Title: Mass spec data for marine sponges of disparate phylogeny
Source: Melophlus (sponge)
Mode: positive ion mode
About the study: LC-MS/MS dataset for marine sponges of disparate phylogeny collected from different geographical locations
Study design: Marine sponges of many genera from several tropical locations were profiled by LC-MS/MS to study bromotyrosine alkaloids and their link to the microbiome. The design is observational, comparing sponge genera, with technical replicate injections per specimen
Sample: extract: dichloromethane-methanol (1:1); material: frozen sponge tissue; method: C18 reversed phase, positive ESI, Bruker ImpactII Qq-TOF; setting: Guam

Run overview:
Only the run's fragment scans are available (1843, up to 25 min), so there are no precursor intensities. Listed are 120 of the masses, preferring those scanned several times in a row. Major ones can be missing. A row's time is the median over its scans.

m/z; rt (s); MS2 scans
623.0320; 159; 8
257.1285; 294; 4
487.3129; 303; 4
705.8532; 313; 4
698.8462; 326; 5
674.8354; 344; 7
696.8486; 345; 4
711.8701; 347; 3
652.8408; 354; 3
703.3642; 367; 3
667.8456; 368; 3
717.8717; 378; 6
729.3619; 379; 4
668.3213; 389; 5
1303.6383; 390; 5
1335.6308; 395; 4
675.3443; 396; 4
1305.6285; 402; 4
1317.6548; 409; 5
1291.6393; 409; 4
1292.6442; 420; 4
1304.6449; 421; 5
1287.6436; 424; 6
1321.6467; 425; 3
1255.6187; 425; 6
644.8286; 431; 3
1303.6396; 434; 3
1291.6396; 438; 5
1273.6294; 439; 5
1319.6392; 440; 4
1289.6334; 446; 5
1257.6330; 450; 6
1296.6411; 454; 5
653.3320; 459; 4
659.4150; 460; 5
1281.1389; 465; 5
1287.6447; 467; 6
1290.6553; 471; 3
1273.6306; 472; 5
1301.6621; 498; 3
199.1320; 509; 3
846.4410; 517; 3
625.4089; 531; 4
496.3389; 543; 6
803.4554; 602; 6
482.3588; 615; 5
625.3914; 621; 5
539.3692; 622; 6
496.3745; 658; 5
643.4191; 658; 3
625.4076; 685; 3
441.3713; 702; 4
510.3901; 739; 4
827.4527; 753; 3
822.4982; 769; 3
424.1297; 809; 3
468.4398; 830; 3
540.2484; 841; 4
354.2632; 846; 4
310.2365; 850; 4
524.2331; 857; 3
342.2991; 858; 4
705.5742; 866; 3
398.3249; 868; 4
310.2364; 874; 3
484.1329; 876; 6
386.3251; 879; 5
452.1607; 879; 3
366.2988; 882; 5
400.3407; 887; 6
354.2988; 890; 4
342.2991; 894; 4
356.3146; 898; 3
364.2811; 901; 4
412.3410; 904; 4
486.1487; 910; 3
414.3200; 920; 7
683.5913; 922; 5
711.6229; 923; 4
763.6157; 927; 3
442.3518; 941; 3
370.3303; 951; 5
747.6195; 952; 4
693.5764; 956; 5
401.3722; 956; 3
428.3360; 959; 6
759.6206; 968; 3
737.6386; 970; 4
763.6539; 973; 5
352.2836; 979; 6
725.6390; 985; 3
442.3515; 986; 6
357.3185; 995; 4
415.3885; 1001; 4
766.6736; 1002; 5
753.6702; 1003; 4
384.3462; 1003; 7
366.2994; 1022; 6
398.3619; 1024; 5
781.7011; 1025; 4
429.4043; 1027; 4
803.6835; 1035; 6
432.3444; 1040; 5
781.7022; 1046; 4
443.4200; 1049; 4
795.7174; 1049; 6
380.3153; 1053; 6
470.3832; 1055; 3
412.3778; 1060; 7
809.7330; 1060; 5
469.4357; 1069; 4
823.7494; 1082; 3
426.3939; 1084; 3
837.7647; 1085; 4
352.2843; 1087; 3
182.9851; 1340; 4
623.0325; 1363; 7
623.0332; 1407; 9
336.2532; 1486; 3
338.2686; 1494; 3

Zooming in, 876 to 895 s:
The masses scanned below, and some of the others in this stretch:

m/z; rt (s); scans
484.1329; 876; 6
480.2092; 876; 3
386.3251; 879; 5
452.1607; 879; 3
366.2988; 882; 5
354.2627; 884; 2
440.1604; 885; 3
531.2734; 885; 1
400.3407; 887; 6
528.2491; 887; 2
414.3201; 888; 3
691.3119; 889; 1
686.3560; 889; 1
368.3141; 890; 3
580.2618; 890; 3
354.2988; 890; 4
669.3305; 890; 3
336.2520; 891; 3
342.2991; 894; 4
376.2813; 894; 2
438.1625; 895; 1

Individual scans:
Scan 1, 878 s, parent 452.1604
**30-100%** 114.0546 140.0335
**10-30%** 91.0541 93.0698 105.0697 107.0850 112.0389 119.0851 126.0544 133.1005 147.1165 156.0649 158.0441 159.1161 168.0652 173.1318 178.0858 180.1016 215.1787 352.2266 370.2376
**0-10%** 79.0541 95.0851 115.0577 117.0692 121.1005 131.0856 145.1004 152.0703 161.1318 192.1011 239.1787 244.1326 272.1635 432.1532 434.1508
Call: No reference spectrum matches. Candidate ion formulas, none certain: C25H27NO5P+ 0.38. Small ions: 173.1318 C13H17+, 168.0652 C8H10NO3+, 161.1318 C12H17+, 159.1161 C12H15+, 152.0703 C8H10NO2+, 147.1165 C11H15+, 145.1004 C11H13+, 140.0335 C6H6NO3+, 133.1005 C10H13+, 131.0856 C10H11+, 121.1005 C9H13+, 119.0851 C9H11+, 117.0692 C9H9+, 114.0546 C5H8NO2+, 112.0389 C5H6NO2+, 107.0850 C8H11+, 105.0697 C8H9+, 95.0851 C7H11+, 93.0698 C7H9+, 91.0541 C7H7+, 79.0541 C6H7+. Commonly read as 91.0541 (benzyl or tropylium), though other structures fit.

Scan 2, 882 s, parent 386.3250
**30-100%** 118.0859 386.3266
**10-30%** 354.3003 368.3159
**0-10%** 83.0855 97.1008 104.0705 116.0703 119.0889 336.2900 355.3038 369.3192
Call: The ion is C22H44NO4+. Likely class: Carboxylic acids and derivatives.
Peak formulas, by exact mass: 118.0859 = C5H12NO2+; 354.3003 = C21H40NO3+; 368.3159 = C22H42NO3+; 386.3266 = C22H44NO4+ (precursor)

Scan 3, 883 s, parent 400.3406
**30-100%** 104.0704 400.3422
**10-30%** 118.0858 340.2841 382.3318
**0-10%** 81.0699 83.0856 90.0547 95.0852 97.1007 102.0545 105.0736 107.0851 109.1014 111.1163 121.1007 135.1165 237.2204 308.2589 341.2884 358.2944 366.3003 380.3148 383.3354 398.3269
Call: The ion is C23H46NO4+.
Peak formulas, by exact mass: 104.0704 = C4H10NO2+; 118.0858 = C5H12NO2+; 340.2841 = C20H38NO3+; 382.3318 = C23H44NO3+; 400.3422 = C23H46NO4+ (precursor)

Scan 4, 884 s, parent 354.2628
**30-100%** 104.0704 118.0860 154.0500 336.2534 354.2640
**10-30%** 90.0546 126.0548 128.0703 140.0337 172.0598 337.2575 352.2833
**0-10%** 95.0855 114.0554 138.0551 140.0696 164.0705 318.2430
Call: Likely formula C20H35NO4 ([M+H]+, ion C20H36NO4+).
Peak formulas, by exact mass: 90.0546 = C3H8NO2+; 95.0855 = C7H11+; 104.0704 = C4H10NO2+; 114.0554 = C5H8NO2+; 118.0860 = C5H12NO2+; 126.0548 = C6H8NO2+; 128.0703 = C6H10NO2+; 138.0551 = C7H8NO2+; 140.0337 = C6H6NO3+; 140.0696 = C7H10NO2+; 154.0500 = C7H8NO3+; 164.0705 = C9H10NO2+; 172.0598 = C7H10NO4+; 318.2430 = C20H32NO2+; 336.2534 = C20H34NO3+; 354.2640 = C20H36NO4+ (precursor)

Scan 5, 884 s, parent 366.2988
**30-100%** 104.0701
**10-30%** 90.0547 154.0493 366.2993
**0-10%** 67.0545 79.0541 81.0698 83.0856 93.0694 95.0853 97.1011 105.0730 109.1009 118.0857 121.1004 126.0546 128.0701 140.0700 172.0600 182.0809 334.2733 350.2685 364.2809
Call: Tentatively the lipid FA 19:2 amide of alanine (C22H39NO3, [M+H]+).
Peak formulas, by exact mass: 90.0547 = C3H8NO2+; 95.0853 = C7H11+; 104.0701 = C4H10NO2+; 128.0701 = C6H10NO2+; 154.0493 = C7H8NO3+; 350.2685 = C21H36NO3+; 366.2993 = C22H40NO3+ (precursor)

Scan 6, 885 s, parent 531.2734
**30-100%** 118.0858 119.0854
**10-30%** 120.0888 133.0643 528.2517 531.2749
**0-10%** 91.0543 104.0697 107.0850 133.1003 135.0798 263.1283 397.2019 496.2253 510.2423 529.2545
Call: Tentative composition C33H39O6+. Another ion of the same compound would help confirm this.
Peak formulas, by exact mass: 119.0854 = C9H11+; 133.0643 = C9H9O+; 263.1283 = C15H19O4+; 531.2749 = C33H39O6+ (precursor)

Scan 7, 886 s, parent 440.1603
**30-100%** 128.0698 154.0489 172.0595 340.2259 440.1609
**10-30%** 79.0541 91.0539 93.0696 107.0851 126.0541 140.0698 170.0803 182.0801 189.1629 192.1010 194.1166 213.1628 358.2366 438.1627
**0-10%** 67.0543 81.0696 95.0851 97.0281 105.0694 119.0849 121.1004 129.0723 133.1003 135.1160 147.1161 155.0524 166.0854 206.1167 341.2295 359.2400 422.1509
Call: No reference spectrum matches. No formula scored well. Small ions: 147.1161 C11H15+, 135.1160 C10H15+, 133.1003 C10H13+, 121.1004 C9H13+, 119.0849 C9H11+, 107.0851 C8H11+, 105.0694 C8H9+, 97.0281 C5H5O2+, 95.0851 C7H11+, 93.0696 C7H9+, 91.0539 C7H7+, 81.0696 C6H9+, 79.0541 C6H7+.

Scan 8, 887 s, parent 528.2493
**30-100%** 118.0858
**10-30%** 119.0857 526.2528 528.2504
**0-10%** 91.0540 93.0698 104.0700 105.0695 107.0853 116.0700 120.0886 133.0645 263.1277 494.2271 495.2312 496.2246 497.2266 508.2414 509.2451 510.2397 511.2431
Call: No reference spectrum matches. No formula scored well. Small ions: 119.0857 C9H11+, 118.0858 C5H12NO2+.

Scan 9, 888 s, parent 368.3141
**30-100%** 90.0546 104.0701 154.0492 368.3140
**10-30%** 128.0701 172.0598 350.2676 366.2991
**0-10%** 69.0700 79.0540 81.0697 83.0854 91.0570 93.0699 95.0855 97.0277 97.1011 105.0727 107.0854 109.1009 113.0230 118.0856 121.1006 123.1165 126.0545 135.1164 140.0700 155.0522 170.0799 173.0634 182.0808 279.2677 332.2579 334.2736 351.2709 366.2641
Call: Probably FA 19:1 amide of alanine, C22H41NO3, as [M+H]+.
Peak formulas, by exact mass: 81.0697 = C6H9+; 83.0854 = C6H11+; 90.0546 = C3H8NO2+; 95.0855 = C7H11+; 104.0701 = C4H10NO2+; 109.1009 = C8H13+; 118.0856 = C5H12NO2+; 126.0545 = C6H8NO2+; 128.0701 = C6H10NO2+; 140.0700 = C7H10NO2+; 368.3140 = C22H42NO3+ (precursor)

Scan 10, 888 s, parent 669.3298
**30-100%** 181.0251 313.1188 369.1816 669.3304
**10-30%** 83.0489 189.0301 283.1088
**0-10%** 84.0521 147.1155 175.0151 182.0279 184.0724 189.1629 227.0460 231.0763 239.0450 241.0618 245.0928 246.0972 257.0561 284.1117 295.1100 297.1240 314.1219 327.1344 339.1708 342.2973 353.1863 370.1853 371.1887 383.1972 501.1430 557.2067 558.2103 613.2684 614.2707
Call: Tentative composition C34H55O9P2+. Another ion of the same compound would help confirm this.
Peak formulas, by exact mass: 83.0489 = C5H7O+; 147.1155 = C11H15+; 175.0151 = C6H8O4P+; 181.0251 = C5H10O5P+; 189.0301 = C7H10O4P+; 227.0460 = C10H12O4P+; 239.0450 = C11H12O4P+; 241.0618 = C11H14O4P+; 245.0928 = C11H18O4P+; 257.0561 = C11H14O5P+; 283.1088 = C14H20O4P+; 313.1188 = C15H22O5P+; 369.1816 = C19H30O5P+; 557.2067 = C26H39O9P2+; 613.2684 = C30H47O9P2+; 669.3304 = C34H55O9P2+ (precursor)

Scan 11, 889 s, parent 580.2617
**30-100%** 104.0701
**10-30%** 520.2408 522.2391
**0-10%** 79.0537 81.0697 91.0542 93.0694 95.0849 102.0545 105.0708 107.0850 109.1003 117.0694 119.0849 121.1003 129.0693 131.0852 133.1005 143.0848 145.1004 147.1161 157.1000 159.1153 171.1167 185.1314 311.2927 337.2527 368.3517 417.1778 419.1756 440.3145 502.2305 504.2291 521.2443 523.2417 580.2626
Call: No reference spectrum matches. No formula scored well. Neutral losses: C2H4O2 to 520.2408. Small ions: 131.0852 C10H11+, 119.0849 C9H11+, 104.0701 C4H10NO2+, 93.0694 C7H9+, 91.0542 C7H7+.

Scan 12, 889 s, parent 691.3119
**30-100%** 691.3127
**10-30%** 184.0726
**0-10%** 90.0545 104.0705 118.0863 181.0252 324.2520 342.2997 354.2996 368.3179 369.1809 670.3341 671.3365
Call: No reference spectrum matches. No formula scored well. Small ions: 118.0863 C5H12NO2+, 104.0705 C4H10NO2+, 90.0545 C3H8NO2+.

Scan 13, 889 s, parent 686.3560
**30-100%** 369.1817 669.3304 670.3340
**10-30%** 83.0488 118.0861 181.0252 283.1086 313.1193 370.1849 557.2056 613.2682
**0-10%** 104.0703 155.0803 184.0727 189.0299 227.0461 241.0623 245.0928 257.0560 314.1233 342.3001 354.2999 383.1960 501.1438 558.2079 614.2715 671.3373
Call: Likely formula C34H54O9P2 ([M+NH4]+, ion C34H58NO9P2+).
Peak formulas, by exact mass: 83.0488 = C5H7O+; 181.0252 = C5H10O5P+; 184.0727 = C5H15NO4P+; 189.0299 = C7H10O4P+; 227.0461 = C10H12O4P+; 245.0928 = C11H18O4P+; 283.1086 = C14H20O4P+; 313.1193 = C15H22O5P+; 342.3001 = C20H40NO3+; 369.1817 = C19H30O5P+; 557.2056 = C26H39O9P2+; 613.2682 = C30H47O9P2+; 669.3304 = C34H55O9P2+

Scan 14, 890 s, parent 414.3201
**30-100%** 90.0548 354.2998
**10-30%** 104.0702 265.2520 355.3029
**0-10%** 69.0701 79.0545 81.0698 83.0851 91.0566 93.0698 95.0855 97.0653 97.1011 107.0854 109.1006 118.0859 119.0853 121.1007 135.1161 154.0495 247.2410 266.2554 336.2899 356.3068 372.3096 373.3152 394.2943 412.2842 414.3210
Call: Likely formula C23H43NO5 ([M+H]+, ion C23H44NO5+). Likely class: Carboxylic acids and derivatives.
Chance of each structure for C23H43NO5 [M+H]+: CCCCCCCCCCCCCCCC(CC(=O)NC(C)C(=O)O)OC(C)=O (in silico) (12%); not listed (88%)
Peak formulas, by exact mass: 90.0548 = C3H8NO2+; 97.1011 = C7H13+; 104.0702 = C4H10NO2+; 118.0859 = C5H12NO2+; 121.1007 = C9H13+; 265.2520 = C18H33O+; 354.2998 = C21H40NO3+; 372.3096 = C21H42NO4+; 414.3210 = C23H44NO5+ (precursor)

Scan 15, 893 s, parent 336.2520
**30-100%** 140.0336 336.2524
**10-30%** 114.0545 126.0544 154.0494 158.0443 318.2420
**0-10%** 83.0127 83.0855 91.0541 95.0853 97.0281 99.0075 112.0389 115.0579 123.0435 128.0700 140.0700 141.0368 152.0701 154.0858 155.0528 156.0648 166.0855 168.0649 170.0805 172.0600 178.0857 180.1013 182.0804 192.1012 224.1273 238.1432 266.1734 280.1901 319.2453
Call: The ion is C20H34NO3+.
Peak formulas, by exact mass: 112.0389 = C5H6NO2+; 114.0545 = C5H8NO2+; 126.0544 = C6H8NO2+; 128.0700 = C6H10NO2+; 140.0336 = C6H6NO3+; 140.0700 = C7H10NO2+; 152.0701 = C8H10NO2+; 154.0494 = C7H8NO3+; 156.0648 = C7H10NO3+; 168.0649 = C8H10NO3+; 182.0804 = C9H12NO3+; 318.2420 = C20H32NO2+; 336.2524 = C20H34NO3+ (precursor)

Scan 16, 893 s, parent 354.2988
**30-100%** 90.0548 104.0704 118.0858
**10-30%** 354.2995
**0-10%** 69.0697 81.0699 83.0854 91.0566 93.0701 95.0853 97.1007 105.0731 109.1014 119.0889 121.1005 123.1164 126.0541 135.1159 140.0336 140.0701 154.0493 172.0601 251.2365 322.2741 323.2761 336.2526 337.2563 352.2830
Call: Tentatively the lipid FA 18:1 amide of alanine (C21H39NO3, [M+H]+).
Peak formulas, by exact mass: 90.0548 = C3H8NO2+; 95.0853 = C7H11+; 104.0704 = C4H10NO2+; 118.0858 = C5H12NO2+; 322.2741 = C20H36NO2+; 354.2995 = C21H40NO3+ (precursor)

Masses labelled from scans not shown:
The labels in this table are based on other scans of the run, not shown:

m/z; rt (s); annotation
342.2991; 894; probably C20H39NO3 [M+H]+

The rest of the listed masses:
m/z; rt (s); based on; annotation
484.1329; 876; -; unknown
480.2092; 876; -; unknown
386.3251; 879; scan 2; C22H44NO4+
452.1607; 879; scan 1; unknown
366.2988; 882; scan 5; tentatively FA 19:2 amide of alanine, C22H39NO3 [M+H]+
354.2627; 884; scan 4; probably C20H35NO4 [M+H]+
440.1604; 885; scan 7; unknown
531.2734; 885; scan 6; tentatively C33H39O6+
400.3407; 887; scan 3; C23H46NO4+
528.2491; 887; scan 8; unknown
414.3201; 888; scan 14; probably C23H43NO5 [M+H]+
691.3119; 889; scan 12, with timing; probably [M+Na]+ of the molecule that gives 686.3560 (C34H54O9P2)
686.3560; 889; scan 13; probably C34H54O9P2 [M+NH4]+
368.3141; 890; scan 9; likely FA 19:1 amide of alanine, C22H41NO3 [M+H]+
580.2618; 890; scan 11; unknown
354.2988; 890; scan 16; tentatively FA 18:1 amide of alanine, C21H39NO3 [M+H]+
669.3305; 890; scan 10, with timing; probably [M+H]+ of the molecule that gives 686.3560 (C34H54O9P2)
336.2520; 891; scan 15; C20H34NO3+
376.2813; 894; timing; probably [M+Na]+ of the molecule that gives 354.2988 (tentatively FA 18:1 amide of alanine)
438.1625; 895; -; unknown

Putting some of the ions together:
- At 889 s, 3 masses probably come from one molecule, C34H54O9P2: 686.3560 [M+NH4]+, 669.3305 [M+H]+ and 691.3119 [M+Na]+.
- At 890 s, 2 masses probably come from one molecule, tentatively FA 18:1 amide of alanine (C21H39NO3): 354.2988 [M+H]+ and 376.2813 [M+Na]+.